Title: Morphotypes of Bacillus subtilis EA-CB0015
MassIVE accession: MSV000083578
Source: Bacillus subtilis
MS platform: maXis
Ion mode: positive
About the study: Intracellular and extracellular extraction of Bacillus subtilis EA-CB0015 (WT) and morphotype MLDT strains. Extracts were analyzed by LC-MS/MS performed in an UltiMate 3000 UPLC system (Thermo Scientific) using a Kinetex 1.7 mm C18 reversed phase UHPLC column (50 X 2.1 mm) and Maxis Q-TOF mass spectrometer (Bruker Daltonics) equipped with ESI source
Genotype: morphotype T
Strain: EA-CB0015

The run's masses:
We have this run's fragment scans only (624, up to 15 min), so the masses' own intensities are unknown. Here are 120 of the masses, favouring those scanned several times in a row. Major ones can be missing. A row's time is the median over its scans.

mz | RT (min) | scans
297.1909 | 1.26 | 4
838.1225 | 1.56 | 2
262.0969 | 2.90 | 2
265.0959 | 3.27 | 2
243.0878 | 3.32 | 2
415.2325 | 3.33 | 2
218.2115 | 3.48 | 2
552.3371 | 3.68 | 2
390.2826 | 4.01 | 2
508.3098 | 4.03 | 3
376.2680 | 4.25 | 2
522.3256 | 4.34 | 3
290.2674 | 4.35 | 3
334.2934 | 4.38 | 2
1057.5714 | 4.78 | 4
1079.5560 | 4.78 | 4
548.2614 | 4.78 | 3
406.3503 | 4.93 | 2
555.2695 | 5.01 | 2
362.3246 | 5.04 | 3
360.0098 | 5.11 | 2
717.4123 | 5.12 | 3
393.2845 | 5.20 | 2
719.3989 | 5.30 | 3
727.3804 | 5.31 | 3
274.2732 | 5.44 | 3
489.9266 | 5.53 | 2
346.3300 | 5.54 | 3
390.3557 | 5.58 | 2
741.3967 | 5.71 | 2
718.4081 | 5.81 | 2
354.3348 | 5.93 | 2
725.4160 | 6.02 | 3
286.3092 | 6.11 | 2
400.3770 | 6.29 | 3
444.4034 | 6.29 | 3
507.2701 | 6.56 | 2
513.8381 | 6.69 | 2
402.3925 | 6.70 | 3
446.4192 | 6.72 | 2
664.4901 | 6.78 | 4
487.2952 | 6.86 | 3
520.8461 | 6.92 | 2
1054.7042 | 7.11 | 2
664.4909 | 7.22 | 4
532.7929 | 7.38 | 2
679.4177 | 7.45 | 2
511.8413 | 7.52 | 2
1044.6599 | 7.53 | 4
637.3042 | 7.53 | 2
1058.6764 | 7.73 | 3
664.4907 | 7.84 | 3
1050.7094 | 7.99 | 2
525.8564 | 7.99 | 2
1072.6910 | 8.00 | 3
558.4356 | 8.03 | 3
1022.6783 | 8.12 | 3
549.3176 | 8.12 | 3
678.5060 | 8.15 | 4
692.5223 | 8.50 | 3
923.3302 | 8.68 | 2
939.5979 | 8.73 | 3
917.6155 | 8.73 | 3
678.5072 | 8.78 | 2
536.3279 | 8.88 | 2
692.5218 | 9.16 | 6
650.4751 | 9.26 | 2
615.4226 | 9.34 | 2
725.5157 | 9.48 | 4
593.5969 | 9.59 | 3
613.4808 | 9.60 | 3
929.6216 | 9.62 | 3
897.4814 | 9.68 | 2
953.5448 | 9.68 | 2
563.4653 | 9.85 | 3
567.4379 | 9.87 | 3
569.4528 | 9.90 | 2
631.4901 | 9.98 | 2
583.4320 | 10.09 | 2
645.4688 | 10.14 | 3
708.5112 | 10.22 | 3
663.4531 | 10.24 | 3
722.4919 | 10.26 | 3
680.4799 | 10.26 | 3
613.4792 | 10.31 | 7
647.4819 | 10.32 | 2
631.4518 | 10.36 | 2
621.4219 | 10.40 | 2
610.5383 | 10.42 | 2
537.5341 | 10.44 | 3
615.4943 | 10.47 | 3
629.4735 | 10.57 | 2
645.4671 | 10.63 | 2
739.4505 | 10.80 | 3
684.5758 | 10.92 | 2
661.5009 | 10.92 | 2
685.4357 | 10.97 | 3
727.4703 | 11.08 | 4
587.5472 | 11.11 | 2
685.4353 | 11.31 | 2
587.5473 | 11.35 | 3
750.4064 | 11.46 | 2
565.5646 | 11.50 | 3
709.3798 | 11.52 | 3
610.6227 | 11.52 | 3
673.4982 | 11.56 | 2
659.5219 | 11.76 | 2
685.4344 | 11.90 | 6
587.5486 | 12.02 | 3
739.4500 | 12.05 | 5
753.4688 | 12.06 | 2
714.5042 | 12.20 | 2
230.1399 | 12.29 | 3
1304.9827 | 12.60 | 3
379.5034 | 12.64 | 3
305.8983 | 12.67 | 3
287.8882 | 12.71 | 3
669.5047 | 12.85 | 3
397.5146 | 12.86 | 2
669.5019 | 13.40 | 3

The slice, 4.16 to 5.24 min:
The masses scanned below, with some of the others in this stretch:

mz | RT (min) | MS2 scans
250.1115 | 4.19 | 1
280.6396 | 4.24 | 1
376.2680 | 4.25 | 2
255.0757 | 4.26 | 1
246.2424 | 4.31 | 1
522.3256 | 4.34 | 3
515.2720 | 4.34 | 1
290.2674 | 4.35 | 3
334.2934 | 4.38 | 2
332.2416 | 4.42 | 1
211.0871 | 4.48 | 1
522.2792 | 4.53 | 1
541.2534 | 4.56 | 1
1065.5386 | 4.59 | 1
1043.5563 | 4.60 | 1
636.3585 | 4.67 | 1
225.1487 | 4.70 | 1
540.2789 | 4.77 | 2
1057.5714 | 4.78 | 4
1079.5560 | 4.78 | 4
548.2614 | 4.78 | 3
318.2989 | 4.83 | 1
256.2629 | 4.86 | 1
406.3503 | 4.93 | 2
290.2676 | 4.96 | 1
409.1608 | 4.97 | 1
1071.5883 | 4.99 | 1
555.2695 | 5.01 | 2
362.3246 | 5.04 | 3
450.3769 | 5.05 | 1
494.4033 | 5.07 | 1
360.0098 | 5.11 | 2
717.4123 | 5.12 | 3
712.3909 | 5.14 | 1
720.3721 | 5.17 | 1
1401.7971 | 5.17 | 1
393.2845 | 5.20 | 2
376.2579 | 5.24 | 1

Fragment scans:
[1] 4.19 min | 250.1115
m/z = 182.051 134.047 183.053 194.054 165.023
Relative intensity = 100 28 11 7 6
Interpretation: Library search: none. No formula scored well. Losses from the precursor: C5H8 to 182.051.

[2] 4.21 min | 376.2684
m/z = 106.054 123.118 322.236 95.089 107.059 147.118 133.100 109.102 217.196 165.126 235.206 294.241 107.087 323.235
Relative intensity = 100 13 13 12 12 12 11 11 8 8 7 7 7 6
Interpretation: Ion formula C19H38NO6+; adduct and structure open. A better scan would help confirm this. Much of the strong signal is not assigned to this ion.

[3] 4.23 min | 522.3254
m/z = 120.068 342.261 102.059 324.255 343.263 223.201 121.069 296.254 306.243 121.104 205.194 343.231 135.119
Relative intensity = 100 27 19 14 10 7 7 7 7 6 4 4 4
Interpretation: Best ion formula, uncertain: C25H48NO10+. A better scan would help confirm this. Much of the strong signal is not assigned to this ion.

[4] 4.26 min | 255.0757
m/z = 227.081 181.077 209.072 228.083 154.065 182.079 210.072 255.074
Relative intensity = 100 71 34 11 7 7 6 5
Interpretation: C14H11N2O3+; most likely C14H10N2O3 as [M+H]+. No structure assigned.
Candidates for C14H10N2O3 [M+H]+, with the chance of each: 9H-Pyrido(3,4-b)indole-3-carboxylic acid, 1-acetyl-, CC(=O)c1nc(C(=O)O)cc2c1[nH]c1ccccc12: 0.15; O=C(O)c1cc2c([nH]c3ccccc32)c(C=CO)n1 (in silico): 0.10; not listed: 0.75
Peaks: 227.081 C13H11N2O2+ loss of CO; 209.072 C13H9N2O+ loss of CH2O2; 181.077 C12H9N2+ loss of C2H2O3; 154.065 C11H8N+

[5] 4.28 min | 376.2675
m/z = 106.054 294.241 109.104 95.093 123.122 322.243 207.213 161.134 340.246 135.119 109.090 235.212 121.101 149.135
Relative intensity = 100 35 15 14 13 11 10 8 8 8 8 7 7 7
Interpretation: Ion formula C19H38NO6+; adduct and structure open. A better scan would help confirm this. Much of the strong signal is not assigned to this ion.

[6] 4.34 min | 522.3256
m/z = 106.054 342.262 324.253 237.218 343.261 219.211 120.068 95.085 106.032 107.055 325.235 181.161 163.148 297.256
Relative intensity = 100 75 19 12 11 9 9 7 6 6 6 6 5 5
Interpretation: C25H48NO10+; most likely C25H47NO10 as [M+H]+. No structure assigned. Much of the strong signal is not assigned to this ion.

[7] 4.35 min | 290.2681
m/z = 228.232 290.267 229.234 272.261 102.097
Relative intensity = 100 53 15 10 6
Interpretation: C16H36NO3+; most likely C16H35NO3 as [M+H]+. No structure assigned.
Candidates for C16H35NO3 [M+H]+, with the chance of each: N,N-bis(2-hydroxyethyl)dodecan-1-amine oxide, CCCCCCCCCCCC[N+]([O-])(CCO)CCO: 0.23; 2-[decyl-[2-(2-hydroxyethoxy)ethyl]amino]ethanol, CCCCCCCCCCN(CCO)CCOCCO: 0.21; 1-[bis(2-hydroxyethyl)amino]dodecan-2-ol, CCCCCCCCCCC(O)CN(CCO)CCO: 0.05; not listed: 0.51
Peaks: 290.267 precursor; 272.261 C16H34NO2+ loss of H2O; 228.232 C14H30NO+ loss of C2H6O2

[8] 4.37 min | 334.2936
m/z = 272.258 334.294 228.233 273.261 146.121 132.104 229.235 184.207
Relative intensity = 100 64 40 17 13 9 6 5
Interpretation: Likely 2-[2-[decyl-[2-(2-hydroxyethoxy)ethyl]amino]ethoxy]ethanol, CCCCCCCCCCN(CCOCCO)CCOCCO or a close isomer (C18H39NO4, [M+H]+). Likely class: Organonitrogen compounds.
Peaks: 334.294 precursor; 272.258 C16H34NO2+ loss of C2H6O2; 228.233 C14H30NO+; 184.207 C12H26N+; 132.104 C6H14NO2+

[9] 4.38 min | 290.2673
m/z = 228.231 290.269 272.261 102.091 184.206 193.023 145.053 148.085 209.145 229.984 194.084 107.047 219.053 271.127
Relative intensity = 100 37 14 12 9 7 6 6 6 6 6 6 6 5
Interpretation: C16H36NO3+; most likely C16H35NO3 as [M+H]+. No structure assigned.
Candidates for C16H35NO3 [M+H]+, with the chance of each: N,N-bis(2-hydroxyethyl)dodecan-1-amine oxide, CCCCCCCCCCCC[N+]([O-])(CCO)CCO: 0.23; 2-[decyl-[2-(2-hydroxyethoxy)ethyl]amino]ethanol, CCCCCCCCCCN(CCO)CCOCCO: 0.21; 1-[bis(2-hydroxyethyl)amino]dodecan-2-ol, CCCCCCCCCCC(O)CN(CCO)CCO: 0.05; not listed: 0.51
Peaks: 290.269 precursor; 272.261 C16H34NO2+ loss of H2O; 228.231 C14H30NO+ loss of C2H6O2; 184.206 C12H26N+; 102.091 C5H12NO+

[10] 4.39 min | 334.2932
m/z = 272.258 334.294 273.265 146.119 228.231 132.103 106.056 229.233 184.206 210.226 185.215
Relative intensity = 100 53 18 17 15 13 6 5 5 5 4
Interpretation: [M+H]+ of C18H39NO4; a weak lead is 2-[2-[decyl-[2-(2-hydroxyethoxy)ethyl]amino]ethoxy]ethanol, CCCCCCCCCCN(CCOCCO)CCOCCO or something close to it. Likely class: Organonitrogen compounds. A better scan would help confirm this.
Peaks: 334.294 precursor; 272.258 C16H34NO2+ loss of C2H6O2; 228.231 C14H30NO+; 184.206 C12H26N+; 146.119 C7H16NO2+; 132.103 C6H14NO2+

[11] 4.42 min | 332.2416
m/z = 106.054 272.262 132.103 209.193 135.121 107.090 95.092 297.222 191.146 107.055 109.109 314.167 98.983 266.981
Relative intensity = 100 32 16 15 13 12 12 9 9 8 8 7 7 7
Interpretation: Ion formula C17H34NO5+; adduct and structure open. A better scan would help confirm this. Much of the strong signal is not assigned to this ion.

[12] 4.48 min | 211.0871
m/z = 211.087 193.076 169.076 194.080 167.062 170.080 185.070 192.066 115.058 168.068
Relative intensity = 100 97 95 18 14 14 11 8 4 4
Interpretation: Neutral formula C13H10N2O ([M+H]+); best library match 1-acetyl beta carboline, SMILES CC(=O)c1nccc2c1[nH]c1ccccc12. (Harmala alkaloids).
Peaks: 211.087 precursor; 193.076 C13H9N2+ loss of H2O; 185.070 C11H9N2O+ loss of C2H2; 169.076 C11H9N2+ loss of C2H2O; 167.062 C11H7N2+ loss of C2H4O

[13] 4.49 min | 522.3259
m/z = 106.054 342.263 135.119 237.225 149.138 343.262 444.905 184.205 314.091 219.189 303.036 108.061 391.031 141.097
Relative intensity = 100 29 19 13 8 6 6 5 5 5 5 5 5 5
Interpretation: Best ion formula, uncertain: C25H48NO10+. Much of the strong signal is not assigned to this ion.

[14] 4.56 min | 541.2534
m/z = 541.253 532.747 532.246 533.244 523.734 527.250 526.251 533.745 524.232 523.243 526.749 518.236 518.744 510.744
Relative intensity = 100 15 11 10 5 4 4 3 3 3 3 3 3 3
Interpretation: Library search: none. No formula scored well. Losses from the precursor: NH3 to 524.232, H2O to 523.243.

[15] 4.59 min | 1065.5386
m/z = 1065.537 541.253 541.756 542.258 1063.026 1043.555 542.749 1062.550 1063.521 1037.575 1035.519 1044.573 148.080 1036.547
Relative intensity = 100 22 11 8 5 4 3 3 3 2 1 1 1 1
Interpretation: Best ion formula, uncertain: C48H74N12NaO14+. Another ion of the same compound would help confirm this.

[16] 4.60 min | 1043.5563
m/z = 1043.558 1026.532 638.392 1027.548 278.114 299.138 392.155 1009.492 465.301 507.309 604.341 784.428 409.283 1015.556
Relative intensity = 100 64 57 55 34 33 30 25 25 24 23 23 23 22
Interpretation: Best ion formula, uncertain: C48H75N12O14+.
Candidates for C48H74N12O14 [M+H]+, with the chance of each: epichlicin, CCCCCCCCCCCC1CC(=O)NC(CC(N)=O)C(=O)NC(Cc2ccc(O)cc2)C(=O)NC(CC(N)=O)C(=O)NC(CCC(N)=O)C(=O)NC(CO)C(=O)NC(CC(N)=O)C(=O)N2CCCC2C(=O)N1: 0.29; Iturin A, CC(C)CCCCCCCCC1CC(=O)NC(CC(N)=O)C(=O)NC(Cc2ccc(O)cc2)C(=O)NC(CC(N)=O)C(=O)NC(CCC(N)=O)C(=O)N2CCCC2C(=O)NC(CC(N)=O)C(=O)NC(CO)C(=O)N1: 0.07; CCCCCCCCCCCC1CC(O)=NC(CC(N)=O)C(O)=NC(Cc2ccc(O)cc2)C(O)=NC(CC(N)=O)C(O)=NC(CCC(N)=O)C(=O)N2CCCC2C(O)=NC(CC(N)=O)C(O)=NC(CO)C(O)=N1: 0.07; not listed: 0.57
Peaks: 1043.558 precursor; 1026.532 C48H72N11O14+ loss of NH3; 1015.556 C47H75N12O13+ loss of CO

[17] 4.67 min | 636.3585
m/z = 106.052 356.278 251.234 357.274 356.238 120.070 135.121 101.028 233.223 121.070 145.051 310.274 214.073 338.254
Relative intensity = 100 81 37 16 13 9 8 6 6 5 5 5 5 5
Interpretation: Ion formula C30H54NO13+; adduct and structure open. A better scan would help confirm this. Much of the strong signal is not assigned to this ion.

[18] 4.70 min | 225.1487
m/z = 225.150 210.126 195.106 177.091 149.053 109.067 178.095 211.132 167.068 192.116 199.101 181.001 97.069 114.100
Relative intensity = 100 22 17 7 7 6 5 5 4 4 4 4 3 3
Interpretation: Best ion formula, uncertain: C13H21O3+.

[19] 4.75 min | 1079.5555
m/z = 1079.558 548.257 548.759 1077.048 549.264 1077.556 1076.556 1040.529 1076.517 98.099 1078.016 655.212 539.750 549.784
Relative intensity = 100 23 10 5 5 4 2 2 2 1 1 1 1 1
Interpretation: Best ion formula, uncertain: C49H76N12NaO14+. Another ion of the same compound would help confirm this.

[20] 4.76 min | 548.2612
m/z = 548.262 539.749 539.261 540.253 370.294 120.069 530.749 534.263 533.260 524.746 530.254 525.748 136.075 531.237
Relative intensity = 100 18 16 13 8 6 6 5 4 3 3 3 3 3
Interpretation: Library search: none. No formula scored well. Losses from the precursor: NH3 to 531.237, H2O to 530.254.

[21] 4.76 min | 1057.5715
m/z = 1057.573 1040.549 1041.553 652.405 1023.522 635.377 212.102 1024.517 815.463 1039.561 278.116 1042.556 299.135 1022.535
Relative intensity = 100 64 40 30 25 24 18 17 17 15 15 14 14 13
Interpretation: C49H77N12O14+; most likely C49H76N12O14 as [M+H]+. No structure assigned.
Peaks: 1057.573 precursor; 1040.549 C49H74N11O14+ loss of NH3; 1039.561 C49H75N12O13+ loss of H2O; 1023.522 C48H71N12O13+; 1022.535 C49H72N11O13+ loss of H2O + NH3

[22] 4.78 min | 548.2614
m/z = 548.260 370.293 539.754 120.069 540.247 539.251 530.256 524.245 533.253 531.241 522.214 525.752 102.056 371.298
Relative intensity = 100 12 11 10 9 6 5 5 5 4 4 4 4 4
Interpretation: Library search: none. No formula scored well. Losses from the precursor: H2O to 530.256. Low-mass fragments fit 102.056 C4H8NO2+.

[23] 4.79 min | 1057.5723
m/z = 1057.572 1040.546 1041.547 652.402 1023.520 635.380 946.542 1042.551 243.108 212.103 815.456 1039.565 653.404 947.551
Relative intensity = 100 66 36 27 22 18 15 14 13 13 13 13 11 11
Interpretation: C49H77N12O14+; most likely C49H76N12O14 as [M+H]+. No structure assigned.
Peaks: 1057.572 precursor; 1041.547 C48H73N12O14+ loss of CH4; 1040.546 C49H74N11O14+ loss of NH3; 1039.565 C49H75N12O13+ loss of H2O; 1023.520 C48H71N12O13+; 212.103 C9H14N3O3+

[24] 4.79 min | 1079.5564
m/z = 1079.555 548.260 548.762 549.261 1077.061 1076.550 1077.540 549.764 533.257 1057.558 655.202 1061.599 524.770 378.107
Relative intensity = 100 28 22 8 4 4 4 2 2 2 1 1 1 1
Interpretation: Elutes with scan 21, and together they fit one molecule, C49H76N12O14, as [M+H]+ there and [M+Na]+ here. So this ion is probably C49H76N12NaO14+.

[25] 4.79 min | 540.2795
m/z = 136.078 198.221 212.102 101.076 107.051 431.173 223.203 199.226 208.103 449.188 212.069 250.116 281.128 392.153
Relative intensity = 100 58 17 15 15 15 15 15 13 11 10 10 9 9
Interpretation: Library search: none. No formula scored well. Low-mass fragments fit 107.051 C7H7O+.

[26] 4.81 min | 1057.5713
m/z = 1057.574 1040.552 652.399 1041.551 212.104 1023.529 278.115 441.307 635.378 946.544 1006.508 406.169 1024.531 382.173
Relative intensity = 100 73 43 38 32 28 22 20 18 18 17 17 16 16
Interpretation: C49H77N12O14+; most likely C49H76N12O14 as [M+H]+. No structure assigned.
Peaks: 1057.574 precursor; 1040.552 C49H74N11O14+ loss of NH3; 1023.529 C48H71N12O13+; 212.104 C9H14N3O3+

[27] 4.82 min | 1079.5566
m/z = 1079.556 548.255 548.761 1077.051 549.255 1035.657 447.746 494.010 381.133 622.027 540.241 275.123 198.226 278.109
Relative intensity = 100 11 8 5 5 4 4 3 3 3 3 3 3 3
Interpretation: Elutes with scan 21, and the two masses fit one molecule, C49H76N12O14, as [M+H]+ there and [M+Na]+ here. The ion is then C49H76N12NaO14+.

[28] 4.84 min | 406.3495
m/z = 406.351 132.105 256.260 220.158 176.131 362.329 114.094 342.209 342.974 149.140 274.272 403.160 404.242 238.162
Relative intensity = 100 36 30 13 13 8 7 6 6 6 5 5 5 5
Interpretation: Best ion formula, uncertain: C22H48NO5+. A better scan would help confirm this.

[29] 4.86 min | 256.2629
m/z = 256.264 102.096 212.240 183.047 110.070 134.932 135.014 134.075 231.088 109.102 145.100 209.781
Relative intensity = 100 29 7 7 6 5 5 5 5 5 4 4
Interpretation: Best ion formula, uncertain: C16H34NO+. A better scan would help confirm this.

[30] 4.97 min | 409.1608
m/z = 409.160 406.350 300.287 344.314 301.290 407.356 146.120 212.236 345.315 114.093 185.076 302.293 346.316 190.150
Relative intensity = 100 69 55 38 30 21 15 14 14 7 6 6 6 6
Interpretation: Ion formula C22H26NaO6+; adduct and structure open. Another ion of the same compound would help confirm this. Much of the strong signal is not assigned to this ion.

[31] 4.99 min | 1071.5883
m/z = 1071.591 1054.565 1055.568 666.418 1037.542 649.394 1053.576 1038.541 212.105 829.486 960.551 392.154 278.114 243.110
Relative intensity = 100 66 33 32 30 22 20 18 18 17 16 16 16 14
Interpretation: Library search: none. No formula scored well. Losses from the precursor: NH3 to 1054.565, H2O to 1053.576.

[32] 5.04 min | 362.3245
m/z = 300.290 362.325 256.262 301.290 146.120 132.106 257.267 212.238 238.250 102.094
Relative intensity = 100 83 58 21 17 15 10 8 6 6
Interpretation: Best ion formula, uncertain: C20H44NO4+. A better scan would help confirm this.
Peaks: 362.325 precursor; 300.290 C18H38NO2+ loss of C2H6O2; 256.262 C16H34NO+; 212.238 C14H30N+

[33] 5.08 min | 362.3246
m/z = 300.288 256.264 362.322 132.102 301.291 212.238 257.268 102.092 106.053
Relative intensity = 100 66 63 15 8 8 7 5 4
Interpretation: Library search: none. Formula candidates: C20H44NO4+ 0.83. Assuming C20H44NO4+: assigned ions: 300.288 C18H38NO2+, 256.264 C16H34NO+, 212.238 C14H30N+, 132.102 C6H14NO2+, 102.092 C5H12NO+.

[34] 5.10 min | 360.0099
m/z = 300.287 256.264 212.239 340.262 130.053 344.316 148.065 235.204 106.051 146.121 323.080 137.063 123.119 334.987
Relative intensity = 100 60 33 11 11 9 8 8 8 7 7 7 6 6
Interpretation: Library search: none. No formula scored well. Low-mass fragments fit 123.119 C9H15+, 106.051 C3H8NO3+.

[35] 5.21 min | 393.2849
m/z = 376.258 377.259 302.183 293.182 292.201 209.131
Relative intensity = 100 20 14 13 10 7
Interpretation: Tentatively CC(C)(C)C(=O)Nc1cc(NC(=O)C(C)(C)C)cc(NC(=O)C(C)(C)C)c1 (C21H33N3O3, [M+NH4]+). Likely class: Benzene and substituted derivatives.
Candidates for C21H33N3O3 [M+NH4]+, with the chance of each: CC(C)(C)C(=O)Nc1cc(NC(=O)C(C)(C)C)cc(NC(=O)C(C)(C)C)c1: 0.65; N-[3,5-bis(2-methylbutanoylamino)phenyl]-2-methylbutanamide, CCC(C)C(=O)Nc1cc(NC(=O)C(C)CC)cc(NC(=O)C(C)CC)c1: 0.05; not listed: 0.30
Peaks: 376.258 C21H34N3O3+ loss of NH3; 292.201 C16H26N3O2+

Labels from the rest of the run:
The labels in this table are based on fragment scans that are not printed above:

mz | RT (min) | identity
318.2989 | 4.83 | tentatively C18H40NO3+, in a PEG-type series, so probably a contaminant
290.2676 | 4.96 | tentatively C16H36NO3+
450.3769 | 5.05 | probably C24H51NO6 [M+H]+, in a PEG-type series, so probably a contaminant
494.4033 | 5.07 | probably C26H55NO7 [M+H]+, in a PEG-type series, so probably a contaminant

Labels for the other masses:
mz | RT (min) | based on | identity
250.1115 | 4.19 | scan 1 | unlabelled
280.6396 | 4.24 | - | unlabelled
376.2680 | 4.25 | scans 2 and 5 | probably C19H38NO6+ (the spectrum may be mixed)
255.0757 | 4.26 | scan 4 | probably C14H10N2O3 [M+H]+
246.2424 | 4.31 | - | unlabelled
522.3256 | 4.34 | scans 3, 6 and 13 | probably C25H47NO10 [M+H]+ (the spectrum may be mixed)
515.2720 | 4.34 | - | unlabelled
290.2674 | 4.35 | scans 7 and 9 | probably C16H35NO3 [M+H]+
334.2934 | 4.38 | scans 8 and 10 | likely 2-[2-[decyl-[2-(2-hydroxyethoxy)ethyl]amino]ethoxy]ethanol or an isomer, C18H39NO4 [M+H]+, usually a lab contaminant
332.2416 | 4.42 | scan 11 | probably C17H34NO5+ (the spectrum may be mixed)
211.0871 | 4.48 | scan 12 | putatively 1-acetyl beta carboline, C13H10N2O [M+H]+
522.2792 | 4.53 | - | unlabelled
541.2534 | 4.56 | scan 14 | unlabelled
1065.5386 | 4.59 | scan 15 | tentatively C48H74N12NaO14+
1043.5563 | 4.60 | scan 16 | tentatively C48H75N12O14+
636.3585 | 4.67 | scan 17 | probably C30H54NO13+ (the spectrum may be mixed)
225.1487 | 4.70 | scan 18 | tentatively C13H21O3+
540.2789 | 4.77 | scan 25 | unlabelled
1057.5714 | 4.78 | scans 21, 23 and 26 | probably C49H76N12O14 [M+H]+
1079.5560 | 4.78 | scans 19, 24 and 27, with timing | probably [M+Na]+ of the molecule that gives 1057.5714 (C49H76N12O14)
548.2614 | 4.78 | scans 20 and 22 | unlabelled
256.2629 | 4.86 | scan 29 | tentatively C16H34NO+
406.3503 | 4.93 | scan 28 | tentatively C22H48NO5+, in a PEG-type series, so probably a contaminant
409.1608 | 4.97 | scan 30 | probably C22H26NaO6+ (the spectrum may be mixed)
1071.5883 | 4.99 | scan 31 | unlabelled
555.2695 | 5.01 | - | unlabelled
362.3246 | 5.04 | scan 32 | tentatively C20H44NO4+, in a PEG-type series, so probably a contaminant
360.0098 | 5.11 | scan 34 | unlabelled
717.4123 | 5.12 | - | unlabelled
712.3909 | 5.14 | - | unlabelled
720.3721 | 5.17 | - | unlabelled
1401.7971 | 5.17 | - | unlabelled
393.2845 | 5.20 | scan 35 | tentatively CC(C)(C)C(=O)Nc1cc(NC(=O)C(C)(C)C)cc(NC(=O)C(C)(C)C)c1, C21H33N3O3 [M+NH4]+, usually a lab contaminant
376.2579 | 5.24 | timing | probably [M+H]+ of the molecule that gives 393.2845 (C21H33N3O3), usually a lab contaminant

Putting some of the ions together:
- At 4.78 min, 2 masses probably come from one molecule, C49H76N12O14: 1057.5714 [M+H]+ and 1079.5560 [M+Na]+.
- At 5.20 min, 2 masses probably come from one molecule, tentatively CC(C)(C)C(=O)Nc1cc(NC(=O)C(C)(C)C)cc(NC(=O)C(C)(C)C)c1 (C21H33N3O3), usually a lab contaminant: 393.2845 [M+NH4]+ and 376.2579 [M+H]+.